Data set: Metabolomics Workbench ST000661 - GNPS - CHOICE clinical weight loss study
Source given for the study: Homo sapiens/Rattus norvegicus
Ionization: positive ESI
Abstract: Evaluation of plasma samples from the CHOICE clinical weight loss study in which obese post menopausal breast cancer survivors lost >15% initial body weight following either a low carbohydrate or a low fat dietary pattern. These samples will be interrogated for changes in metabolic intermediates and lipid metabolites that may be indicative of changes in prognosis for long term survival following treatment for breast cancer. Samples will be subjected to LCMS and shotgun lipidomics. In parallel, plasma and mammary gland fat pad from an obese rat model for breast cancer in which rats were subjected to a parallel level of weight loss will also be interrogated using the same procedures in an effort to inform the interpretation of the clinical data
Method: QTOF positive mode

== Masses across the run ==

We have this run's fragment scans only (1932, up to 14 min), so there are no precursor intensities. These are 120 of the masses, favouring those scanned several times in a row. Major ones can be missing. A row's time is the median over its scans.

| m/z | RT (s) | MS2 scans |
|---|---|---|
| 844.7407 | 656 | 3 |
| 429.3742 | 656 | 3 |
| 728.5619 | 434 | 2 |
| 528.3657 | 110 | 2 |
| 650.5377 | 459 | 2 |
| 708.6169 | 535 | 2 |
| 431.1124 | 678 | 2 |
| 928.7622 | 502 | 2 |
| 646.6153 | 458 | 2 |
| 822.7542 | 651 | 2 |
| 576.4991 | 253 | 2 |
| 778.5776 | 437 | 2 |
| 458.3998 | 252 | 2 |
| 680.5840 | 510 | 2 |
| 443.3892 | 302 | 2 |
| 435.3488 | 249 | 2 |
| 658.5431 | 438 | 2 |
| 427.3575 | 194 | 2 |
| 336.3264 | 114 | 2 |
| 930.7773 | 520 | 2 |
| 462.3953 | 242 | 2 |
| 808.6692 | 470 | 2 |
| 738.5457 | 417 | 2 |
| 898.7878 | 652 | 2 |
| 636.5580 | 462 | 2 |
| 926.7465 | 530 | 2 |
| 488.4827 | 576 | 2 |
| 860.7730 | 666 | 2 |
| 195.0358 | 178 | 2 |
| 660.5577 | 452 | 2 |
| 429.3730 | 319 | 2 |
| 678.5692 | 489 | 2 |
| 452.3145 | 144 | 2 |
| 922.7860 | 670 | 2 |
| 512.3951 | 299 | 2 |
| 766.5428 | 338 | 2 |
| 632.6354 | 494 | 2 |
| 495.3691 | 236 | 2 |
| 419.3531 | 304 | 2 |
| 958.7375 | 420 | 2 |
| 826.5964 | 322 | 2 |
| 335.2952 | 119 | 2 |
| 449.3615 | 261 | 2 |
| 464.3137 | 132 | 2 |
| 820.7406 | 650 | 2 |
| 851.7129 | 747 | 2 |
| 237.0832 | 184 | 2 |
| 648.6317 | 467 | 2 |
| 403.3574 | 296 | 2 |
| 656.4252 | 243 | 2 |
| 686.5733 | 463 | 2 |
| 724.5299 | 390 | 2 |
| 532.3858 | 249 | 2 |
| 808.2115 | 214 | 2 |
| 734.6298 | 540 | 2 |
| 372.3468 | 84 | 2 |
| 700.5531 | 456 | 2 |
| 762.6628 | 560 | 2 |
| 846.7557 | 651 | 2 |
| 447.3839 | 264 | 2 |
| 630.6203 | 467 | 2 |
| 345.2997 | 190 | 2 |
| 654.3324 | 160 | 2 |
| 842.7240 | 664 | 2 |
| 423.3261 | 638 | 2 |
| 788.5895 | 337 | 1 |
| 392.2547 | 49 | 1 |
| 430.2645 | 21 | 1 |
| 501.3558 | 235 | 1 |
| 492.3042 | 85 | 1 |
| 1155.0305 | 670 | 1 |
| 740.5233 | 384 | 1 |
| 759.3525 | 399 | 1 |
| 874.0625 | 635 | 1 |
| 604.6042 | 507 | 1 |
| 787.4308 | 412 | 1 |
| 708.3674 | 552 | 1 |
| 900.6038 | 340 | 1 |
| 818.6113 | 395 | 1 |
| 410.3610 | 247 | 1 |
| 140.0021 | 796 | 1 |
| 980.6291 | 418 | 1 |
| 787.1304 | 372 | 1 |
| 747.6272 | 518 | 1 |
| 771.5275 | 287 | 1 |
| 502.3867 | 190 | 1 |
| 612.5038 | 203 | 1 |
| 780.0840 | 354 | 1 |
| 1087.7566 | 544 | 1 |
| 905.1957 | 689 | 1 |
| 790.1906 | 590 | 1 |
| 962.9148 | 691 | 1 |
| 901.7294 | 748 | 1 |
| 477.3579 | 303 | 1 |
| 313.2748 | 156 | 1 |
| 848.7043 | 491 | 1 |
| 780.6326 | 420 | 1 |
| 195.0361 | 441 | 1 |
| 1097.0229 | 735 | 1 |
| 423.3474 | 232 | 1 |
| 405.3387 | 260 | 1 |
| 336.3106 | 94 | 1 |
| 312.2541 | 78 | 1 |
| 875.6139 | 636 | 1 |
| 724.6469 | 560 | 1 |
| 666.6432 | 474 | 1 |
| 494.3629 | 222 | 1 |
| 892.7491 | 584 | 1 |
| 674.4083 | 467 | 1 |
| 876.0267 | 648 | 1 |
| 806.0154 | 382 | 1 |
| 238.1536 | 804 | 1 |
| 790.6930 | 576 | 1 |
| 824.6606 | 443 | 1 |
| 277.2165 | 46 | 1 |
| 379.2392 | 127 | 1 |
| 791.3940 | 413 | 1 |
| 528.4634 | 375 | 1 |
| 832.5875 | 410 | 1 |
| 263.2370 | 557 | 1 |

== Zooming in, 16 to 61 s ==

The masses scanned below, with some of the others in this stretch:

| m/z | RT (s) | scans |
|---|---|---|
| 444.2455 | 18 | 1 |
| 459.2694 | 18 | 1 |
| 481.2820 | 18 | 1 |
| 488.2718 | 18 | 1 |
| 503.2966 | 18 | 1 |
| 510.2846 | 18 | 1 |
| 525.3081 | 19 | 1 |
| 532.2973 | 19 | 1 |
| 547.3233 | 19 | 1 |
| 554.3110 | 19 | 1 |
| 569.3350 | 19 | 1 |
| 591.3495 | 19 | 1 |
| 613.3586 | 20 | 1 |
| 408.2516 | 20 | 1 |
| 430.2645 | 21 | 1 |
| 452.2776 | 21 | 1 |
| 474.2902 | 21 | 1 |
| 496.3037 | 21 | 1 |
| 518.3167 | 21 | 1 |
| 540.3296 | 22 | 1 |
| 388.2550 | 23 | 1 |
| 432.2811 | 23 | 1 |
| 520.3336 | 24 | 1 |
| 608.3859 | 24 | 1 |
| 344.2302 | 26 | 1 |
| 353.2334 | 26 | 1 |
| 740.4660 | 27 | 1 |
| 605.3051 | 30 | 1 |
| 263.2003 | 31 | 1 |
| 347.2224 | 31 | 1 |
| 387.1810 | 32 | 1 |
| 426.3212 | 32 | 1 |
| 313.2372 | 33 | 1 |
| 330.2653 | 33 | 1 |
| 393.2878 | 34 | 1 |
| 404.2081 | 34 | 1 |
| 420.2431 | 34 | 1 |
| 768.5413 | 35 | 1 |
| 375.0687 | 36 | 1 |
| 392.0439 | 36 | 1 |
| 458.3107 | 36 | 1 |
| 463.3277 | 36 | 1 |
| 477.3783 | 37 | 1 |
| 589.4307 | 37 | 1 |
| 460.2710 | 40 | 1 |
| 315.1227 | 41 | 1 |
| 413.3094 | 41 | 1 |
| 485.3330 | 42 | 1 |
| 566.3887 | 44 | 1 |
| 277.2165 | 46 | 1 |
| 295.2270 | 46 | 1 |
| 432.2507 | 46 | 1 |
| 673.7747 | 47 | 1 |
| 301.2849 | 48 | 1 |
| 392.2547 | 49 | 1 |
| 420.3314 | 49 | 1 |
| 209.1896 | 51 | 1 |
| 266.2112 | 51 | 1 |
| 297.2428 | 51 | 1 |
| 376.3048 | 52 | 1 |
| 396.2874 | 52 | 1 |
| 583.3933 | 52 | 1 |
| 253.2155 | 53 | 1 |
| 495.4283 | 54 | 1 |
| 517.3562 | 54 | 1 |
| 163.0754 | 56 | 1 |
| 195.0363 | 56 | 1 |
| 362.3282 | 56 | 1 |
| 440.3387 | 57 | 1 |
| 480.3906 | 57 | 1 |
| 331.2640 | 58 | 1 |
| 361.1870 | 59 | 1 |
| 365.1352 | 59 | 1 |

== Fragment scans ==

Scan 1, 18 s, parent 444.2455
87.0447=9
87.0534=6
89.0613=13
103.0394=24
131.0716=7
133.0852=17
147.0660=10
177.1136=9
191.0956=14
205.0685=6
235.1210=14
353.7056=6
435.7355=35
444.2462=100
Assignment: Best ion formula, uncertain: C19H34N5O7+. The call may need more than this one scan.
Peaks: 444.2462 C19H34N5O7+ precursor; 235.1210 C13H17NO3+•; 191.0956 C11H13NO2+•; 131.0716 C6H11O3+; 103.0394 C4H7O3+; 87.0447 C4H7O2+

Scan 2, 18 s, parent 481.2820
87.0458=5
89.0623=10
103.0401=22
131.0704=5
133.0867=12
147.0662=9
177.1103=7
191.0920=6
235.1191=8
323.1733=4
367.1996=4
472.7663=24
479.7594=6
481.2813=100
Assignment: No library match. No confident formula. Low-mass fragments fit 133.0867 C6H13O3+.

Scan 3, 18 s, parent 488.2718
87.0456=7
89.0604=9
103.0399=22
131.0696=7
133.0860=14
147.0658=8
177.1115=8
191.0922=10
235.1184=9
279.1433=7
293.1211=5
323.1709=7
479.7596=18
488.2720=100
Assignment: Best ion formula, uncertain: C20H42NO12+.
Ranked candidates for C20H38O12 [M+NH4]+: O=C(O)CCOCCOCCOCCOCCOCCOCCOCCOCCC(=O)O: 0.15; COC(=O)CCOCCOCCOCCOCCOCCOCCOCCOCC(=O)O: 0.06; CC(=O)OCCOCCOCCOCCOCCOCCOCCOCCOCC(=O)O: 0.05; other: 0.74
Peaks: 488.2720 C20H42NO12+ precursor; 323.1709 C14H27O8+; 279.1433 C12H23O7+; 235.1184 C10H19O6+; 191.0922 C8H15O5+; 147.0658 C6H11O4+; 133.0860 C6H13O3+; 103.0399 C4H7O3+; 89.0604 C4H9O2+

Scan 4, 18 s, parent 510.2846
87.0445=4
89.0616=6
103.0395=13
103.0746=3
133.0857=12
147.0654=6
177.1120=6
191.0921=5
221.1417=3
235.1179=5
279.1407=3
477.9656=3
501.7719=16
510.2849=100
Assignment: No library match. No confident formula. Low-mass fragments fit 103.0395 C4H7O3+, 87.0445 C4H7O2+.

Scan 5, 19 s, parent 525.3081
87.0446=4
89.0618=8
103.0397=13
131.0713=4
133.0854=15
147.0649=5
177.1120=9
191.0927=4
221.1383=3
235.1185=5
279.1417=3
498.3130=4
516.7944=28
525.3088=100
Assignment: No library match. No confident formula. Low-mass fragments fit 131.0713 C6H11O3+, 103.0397 C4H7O3+, 87.0446 C4H7O2+.

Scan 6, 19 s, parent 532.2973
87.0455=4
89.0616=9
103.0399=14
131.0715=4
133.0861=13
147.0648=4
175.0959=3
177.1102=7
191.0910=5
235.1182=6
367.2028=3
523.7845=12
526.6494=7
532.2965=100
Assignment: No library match. No confident formula. Low-mass fragments fit 103.0399 C4H7O3+.

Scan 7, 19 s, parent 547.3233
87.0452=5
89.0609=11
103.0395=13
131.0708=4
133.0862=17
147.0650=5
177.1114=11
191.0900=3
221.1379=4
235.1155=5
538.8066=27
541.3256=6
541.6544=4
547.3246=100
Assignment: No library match. No confident formula. Low-mass fragments fit 133.0862 C6H13O3+, 131.0708 C6H11O3+, 103.0395 C4H7O3+.

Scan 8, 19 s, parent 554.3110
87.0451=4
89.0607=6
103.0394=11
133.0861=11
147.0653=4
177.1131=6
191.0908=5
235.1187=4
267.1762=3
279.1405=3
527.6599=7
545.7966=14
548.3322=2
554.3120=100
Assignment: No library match. No confident formula. Low-mass fragments fit 103.0394 C4H7O3+, 89.0607 C4H9O2+, 87.0451 C4H7O2+.

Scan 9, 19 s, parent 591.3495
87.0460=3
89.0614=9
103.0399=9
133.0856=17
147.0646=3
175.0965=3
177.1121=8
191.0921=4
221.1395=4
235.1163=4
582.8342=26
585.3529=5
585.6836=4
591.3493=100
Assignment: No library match. No confident formula. Low-mass fragments fit 103.0399 C4H7O3+.

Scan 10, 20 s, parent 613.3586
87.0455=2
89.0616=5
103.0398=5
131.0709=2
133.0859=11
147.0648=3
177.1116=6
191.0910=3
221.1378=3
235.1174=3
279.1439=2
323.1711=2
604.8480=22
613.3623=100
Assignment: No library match. No confident formula. Low-mass fragments fit 131.0709 C6H11O3+, 103.0398 C4H7O3+.

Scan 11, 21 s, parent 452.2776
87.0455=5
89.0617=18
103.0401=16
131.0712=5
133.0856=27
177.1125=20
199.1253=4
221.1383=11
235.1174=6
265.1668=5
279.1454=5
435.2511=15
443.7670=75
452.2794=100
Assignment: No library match. No confident formula. Precursor loses NH3 to 435.2511. Low-mass fragments fit 131.0712 C6H11O3+.

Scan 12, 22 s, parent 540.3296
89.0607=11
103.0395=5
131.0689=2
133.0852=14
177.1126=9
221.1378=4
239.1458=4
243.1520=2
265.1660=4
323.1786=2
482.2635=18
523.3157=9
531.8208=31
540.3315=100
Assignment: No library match. No confident formula. Low-mass fragments fit 103.0395 C4H7O3+, 89.0607 C4H9O2+.

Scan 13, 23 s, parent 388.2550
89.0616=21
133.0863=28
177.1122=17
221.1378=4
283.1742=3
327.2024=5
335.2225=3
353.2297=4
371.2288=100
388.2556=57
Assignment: C16H34O9, seen as [M+NH4]+; assigned to Octaethylene glycol, OCCOCCOCCOCCOCCOCCOCCOCCO. Class: Organooxygen compounds.
Ranked candidates for C16H34O9 [M+NH4]+: Octaethylene glycol, OCCOCCOCCOCCOCCOCCOCCOCCO: 0.91; other: 0.09
Peaks: 388.2556 C16H38NO9+ precursor; 371.2288 C16H35O9+ (NH3 lost); 327.2024 C14H31O8+ from *OCCOCCOCCOCCOCCOCCOCCO; 177.1122 C8H17O4+ from *CCOCCOCCOCCO; 133.0863 C6H13O3+ from *CCOCCOCCO

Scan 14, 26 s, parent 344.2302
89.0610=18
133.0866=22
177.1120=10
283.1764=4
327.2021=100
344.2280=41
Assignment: C14H30O8, seen as [M+NH4]+; assigned to heptaethylene glycol, OCCOCCOCCOCCOCCOCCOCCO. Class: Organooxygen compounds.
Ranked candidates for C14H30O8 [M+NH4]+: heptaethylene glycol, OCCOCCOCCOCCOCCOCCOCCO: 0.96; other: 0.04
Peaks: 344.2280 C14H34NO8+ precursor; 327.2021 C14H31O8+ (NH3 lost); 177.1120 C8H17O4+ from *CCOCCOCCOCCO; 133.0866 C6H13O3+ from *CCOCCOCCO

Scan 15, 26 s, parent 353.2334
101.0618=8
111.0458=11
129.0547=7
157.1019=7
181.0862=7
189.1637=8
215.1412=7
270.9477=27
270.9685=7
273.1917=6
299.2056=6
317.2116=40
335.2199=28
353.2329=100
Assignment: C20H33O5+; most likely C20H32O5 as [M+H]+. No structure assigned.

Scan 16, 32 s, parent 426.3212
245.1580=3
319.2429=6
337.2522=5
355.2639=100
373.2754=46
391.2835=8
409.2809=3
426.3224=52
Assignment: Neutral formula C24H40O5 ([M+NH4]+); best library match cholic acid, SMILES CC(CCC(=O)O)C1CCC2C3C(O)CC4CC(O)CCC4(C)C3CC(O)C12C. Compound class: Lipids and lipid-like molecules > Steroids and steroid derivatives.
Peaks: 426.3224 C24H44NO5+ precursor; 391.2835 C24H39O4+ (H2O + NH3 lost); 373.2754 C24H37O3+ (2 H2O + NH3 lost); 355.2639 C24H35O2+; 337.2522 C24H33O+

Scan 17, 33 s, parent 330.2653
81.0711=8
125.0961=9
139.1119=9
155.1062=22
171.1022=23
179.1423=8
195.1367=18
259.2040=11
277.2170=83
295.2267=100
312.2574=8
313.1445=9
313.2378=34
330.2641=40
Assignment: The ion is C18H36NO4+.
Peaks: 330.2641 C18H36NO4+ precursor; 313.2378 C18H33O4+ (NH3 lost); 295.2267 C18H31O3+ (H2O + NH3 lost); 277.2170 C18H29O2+ (2 H2O + NH3 lost); 171.1022 C9H15O3+; 155.1062 C9H15O2+; 139.1119 C9H15O+; 125.0961 C8H13O+; 81.0711 C6H9+

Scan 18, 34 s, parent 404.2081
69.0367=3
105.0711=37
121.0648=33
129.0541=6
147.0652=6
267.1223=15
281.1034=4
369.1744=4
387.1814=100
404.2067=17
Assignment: C22H30NO6+; most likely C22H26O6 as [M+NH4]+. No structure assigned.
Ranked candidates for C22H26O6 [M+NH4]+: Cc1ccc(C2OC3COC(c4ccc(C)cc4)OC3C(C(O)CO)O2)cc1: 0.47; Cc1cccc(C2OC3COC(c4cccc(C)c4)OC3C(C(O)CO)O2)c1: 0.06; Cc1ccccc1C1OC2COC(c3ccccc3C)OC2C(C(O)CO)O1: 0.05; Cc1ccc(C2OCC(C3OC(c4ccc(C)cc4)OC3C(O)CO)O2)cc1: 0.04; other: 0.38
Peaks: 404.2067 C22H30NO6+ precursor; 387.1814 C22H27O6+ (NH3 lost); 281.1034 C14H17O6+; 267.1223 C14H19O5+; 147.0652 C6H11O4+; 129.0541 C6H9O3+; 121.0648 C8H9O+; 105.0711 C8H9+

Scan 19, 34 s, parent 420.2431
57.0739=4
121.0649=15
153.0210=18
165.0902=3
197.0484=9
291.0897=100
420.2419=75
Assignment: [M+NH4]+ of C20H34O6S, probably entsufon, CC(C)(C)CC(C)(C)c1ccc(OCCOCCOCCS(=O)(=O)O)cc1.
Ranked candidates for C20H34O6S [M+NH4]+: entsufon, CC(C)(C)CC(C)(C)c1ccc(OCCOCCOCCS(=O)(=O)O)cc1: 0.80; other: 0.20
Peaks: 420.2419 C20H38NO6S+ precursor; 291.0897 C12H19O6S+ from *c1ccc(OCCOCCOCCS(=O)(=O)O)cc1; 197.0484 C6H13O5S+ from *CCOCCOCCS(=O)(=O)O; 121.0649 C8H9O+

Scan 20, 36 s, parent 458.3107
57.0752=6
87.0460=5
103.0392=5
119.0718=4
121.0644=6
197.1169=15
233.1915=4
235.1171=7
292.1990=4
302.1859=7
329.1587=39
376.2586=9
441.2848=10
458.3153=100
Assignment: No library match. No confident formula. Precursor loses NH3 to 441.2848. Low-mass fragments fit 103.0392 C4H7O3+.

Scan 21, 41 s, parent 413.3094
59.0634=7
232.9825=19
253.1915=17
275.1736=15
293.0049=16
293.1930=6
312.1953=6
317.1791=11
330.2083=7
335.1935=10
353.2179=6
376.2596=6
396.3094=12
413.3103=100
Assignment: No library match. No confident formula.

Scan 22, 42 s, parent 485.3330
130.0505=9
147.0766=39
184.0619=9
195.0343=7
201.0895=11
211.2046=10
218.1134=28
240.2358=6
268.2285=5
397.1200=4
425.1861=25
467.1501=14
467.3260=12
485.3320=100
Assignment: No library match. No confident formula. Low-mass fragments fit 147.0766 C5H11N2O3+, 130.0505 C5H8NO3+.

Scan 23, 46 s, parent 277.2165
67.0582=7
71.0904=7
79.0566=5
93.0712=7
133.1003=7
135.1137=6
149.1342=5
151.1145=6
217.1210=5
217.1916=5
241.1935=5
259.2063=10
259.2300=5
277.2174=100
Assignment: The ion is C18H29O2+.

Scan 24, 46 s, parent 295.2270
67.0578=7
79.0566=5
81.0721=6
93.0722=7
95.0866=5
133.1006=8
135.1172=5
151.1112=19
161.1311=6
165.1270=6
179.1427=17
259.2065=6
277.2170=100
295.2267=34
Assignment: C18H31O3+; most likely C18H30O3 as [M+H]+. No structure assigned.
Peaks: 295.2267 C18H31O3+ precursor; 277.2170 C18H29O2+ (H2O lost); 259.2065 C18H27O+ (2 H2O lost); 179.1427 C12H19O+; 165.1270 C11H17O+; 151.1112 C10H15O+; 135.1172 C10H15+; 133.1006 C10H13+; 95.0866 C7H11+

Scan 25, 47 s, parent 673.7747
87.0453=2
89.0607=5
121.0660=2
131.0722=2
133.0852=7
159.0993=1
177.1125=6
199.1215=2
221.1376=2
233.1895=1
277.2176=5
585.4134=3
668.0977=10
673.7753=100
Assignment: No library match. No confident formula. Low-mass fragments fit 89.0607 C4H9O2+.

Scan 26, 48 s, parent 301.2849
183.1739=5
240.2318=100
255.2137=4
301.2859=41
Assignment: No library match. Ranked ion formulas (unconfirmed): C17H37N2O2+, score 0.29.

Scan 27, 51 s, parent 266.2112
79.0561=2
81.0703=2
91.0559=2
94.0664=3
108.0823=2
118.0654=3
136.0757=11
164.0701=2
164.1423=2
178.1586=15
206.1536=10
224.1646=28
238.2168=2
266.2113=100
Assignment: Best ion formula, uncertain: C14H29NNaO2+. This ion alone may not settle the call.

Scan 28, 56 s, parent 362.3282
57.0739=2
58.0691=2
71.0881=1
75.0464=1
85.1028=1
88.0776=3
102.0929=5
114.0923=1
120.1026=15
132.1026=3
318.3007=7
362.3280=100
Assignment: Best ion formula, uncertain: C20H44NO4+. The call may need more than this one scan.
Ranked candidates for C20H44NO4 [M]+: CCCCCCCCCCCCOCC(O)C[N+](C)(CCO)CCO: 0.14; other: 0.86
Peaks: 362.3280 C20H44NO4+ precursor; 318.3007 C18H40NO3+ (C2H4O lost); 132.1026 C6H14NO2+; 120.1026 C5H14NO2+

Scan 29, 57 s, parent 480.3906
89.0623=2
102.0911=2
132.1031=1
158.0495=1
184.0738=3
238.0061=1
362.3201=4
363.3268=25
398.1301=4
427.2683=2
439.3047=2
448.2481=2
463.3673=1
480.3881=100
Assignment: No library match. Ranked ion formulas (unconfirmed): C25H54NO7+, score 0.68.

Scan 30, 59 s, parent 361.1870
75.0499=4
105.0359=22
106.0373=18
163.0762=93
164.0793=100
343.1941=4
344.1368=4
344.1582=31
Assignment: Best ion formula, uncertain: C20H26NO5+. What was isolated is the M+1 isotope of that ion.

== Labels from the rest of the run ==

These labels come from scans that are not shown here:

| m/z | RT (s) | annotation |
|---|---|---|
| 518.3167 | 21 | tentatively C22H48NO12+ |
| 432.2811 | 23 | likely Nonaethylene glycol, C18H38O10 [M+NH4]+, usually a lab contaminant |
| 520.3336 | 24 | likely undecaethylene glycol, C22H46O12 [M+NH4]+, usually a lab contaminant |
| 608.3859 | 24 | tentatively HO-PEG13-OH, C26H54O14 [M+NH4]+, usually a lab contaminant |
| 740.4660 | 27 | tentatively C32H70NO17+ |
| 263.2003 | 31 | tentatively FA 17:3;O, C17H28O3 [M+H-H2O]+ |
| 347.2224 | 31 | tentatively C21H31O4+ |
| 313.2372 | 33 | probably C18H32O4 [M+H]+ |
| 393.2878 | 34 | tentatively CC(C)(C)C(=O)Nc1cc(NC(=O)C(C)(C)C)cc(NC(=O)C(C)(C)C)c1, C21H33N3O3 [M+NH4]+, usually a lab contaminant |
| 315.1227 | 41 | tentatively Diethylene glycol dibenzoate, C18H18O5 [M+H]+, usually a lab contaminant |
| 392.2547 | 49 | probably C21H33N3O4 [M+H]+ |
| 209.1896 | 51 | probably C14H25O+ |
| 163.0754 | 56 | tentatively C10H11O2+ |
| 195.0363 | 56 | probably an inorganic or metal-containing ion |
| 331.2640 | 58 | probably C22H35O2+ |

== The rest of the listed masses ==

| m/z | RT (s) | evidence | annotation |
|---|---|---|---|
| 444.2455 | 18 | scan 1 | tentatively C19H34N5O7+ |
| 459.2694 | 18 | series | probably a PEG-type polymer or detergent, one of a series 44.026 Da apart in neutral mass |
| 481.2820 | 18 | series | probably a PEG-type polymer or detergent, one of a series 44.026 Da apart in neutral mass |
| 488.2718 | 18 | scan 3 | tentatively C20H42NO12+ |
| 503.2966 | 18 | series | probably a PEG-type polymer or detergent, one of a series 44.026 Da apart in neutral mass |
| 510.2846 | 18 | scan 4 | no label |
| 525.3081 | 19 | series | probably a PEG-type polymer or detergent, one of a series 44.026 Da apart in neutral mass |
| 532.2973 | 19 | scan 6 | no label |
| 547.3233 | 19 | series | probably a PEG-type polymer or detergent, one of a series 44.026 Da apart in neutral mass |
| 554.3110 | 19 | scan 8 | no label |
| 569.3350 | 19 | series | probably a PEG-type polymer or detergent, one of a series 44.026 Da apart in neutral mass |
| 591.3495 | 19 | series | probably a PEG-type polymer or detergent, one of a series 44.026 Da apart in neutral mass |
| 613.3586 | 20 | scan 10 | no label |
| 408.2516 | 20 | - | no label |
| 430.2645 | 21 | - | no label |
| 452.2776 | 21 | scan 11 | no label |
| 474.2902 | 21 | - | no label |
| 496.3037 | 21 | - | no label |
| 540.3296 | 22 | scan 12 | no label |
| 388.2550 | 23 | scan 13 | Octaethylene glycol, C16H34O9 [M+NH4]+, usually a lab contaminant |
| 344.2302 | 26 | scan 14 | heptaethylene glycol, C14H30O8 [M+NH4]+, usually a lab contaminant |
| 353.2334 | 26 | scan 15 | probably C20H32O5 [M+H]+ |
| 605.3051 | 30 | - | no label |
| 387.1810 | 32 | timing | probably [M+H]+ of the molecule that gives 404.2081 (C22H26O6) |
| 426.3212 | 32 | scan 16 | putatively cholic acid, C24H40O5 [M+NH4]+ |
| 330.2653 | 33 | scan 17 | C18H36NO4+ |
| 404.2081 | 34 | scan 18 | probably C22H26O6 [M+NH4]+ |
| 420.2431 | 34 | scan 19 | likely entsufon, C20H34O6S [M+NH4]+, usually a lab contaminant |
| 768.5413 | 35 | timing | probably [2M+NH4]+ of the molecule that gives 393.2878 (C21H33N3O3), usually a lab contaminant |
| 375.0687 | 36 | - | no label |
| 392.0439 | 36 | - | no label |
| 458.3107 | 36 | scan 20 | no label |
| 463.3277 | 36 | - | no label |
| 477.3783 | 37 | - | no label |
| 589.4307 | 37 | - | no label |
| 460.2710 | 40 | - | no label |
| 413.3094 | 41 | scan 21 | no label |
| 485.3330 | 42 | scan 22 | no label |
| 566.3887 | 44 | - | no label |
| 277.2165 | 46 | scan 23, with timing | probably [M+H-H2O]+ of the molecule that gives 295.2270 (C18H30O3) |
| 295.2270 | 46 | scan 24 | probably C18H30O3 [M+H]+ |
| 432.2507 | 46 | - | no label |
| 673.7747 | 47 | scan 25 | no label |
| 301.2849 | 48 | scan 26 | no label |
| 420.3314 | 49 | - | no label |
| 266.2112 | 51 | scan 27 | tentatively C14H29NNaO2+ |
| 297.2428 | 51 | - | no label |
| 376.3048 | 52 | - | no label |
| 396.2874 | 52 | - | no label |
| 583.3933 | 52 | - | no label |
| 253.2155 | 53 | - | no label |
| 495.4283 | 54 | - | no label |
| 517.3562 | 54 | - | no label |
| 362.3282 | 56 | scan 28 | tentatively C20H44NO4+ |
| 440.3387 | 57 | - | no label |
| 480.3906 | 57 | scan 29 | no label |
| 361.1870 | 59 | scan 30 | perhaps an isotope peak of C20H26NO5+ |
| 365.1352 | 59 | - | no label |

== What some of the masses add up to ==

- At 34 s, 2 masses probably come from one molecule, tentatively CC(C)(C)C(=O)Nc1cc(NC(=O)C(C)(C)C)cc(NC(=O)C(C)(C)C)c1 (C21H33N3O3), usually a lab contaminant: 393.2878 [M+NH4]+ and 768.5413 [2M+NH4]+.
- At 34 s, 2 masses probably come from one molecule, C22H26O6: 404.2081 [M+NH4]+ and 387.1810 [M+H]+.
- At 46 s, 2 masses probably come from one molecule, C18H30O3: 295.2270 [M+H]+ and 277.2165 [M+H-H2O]+.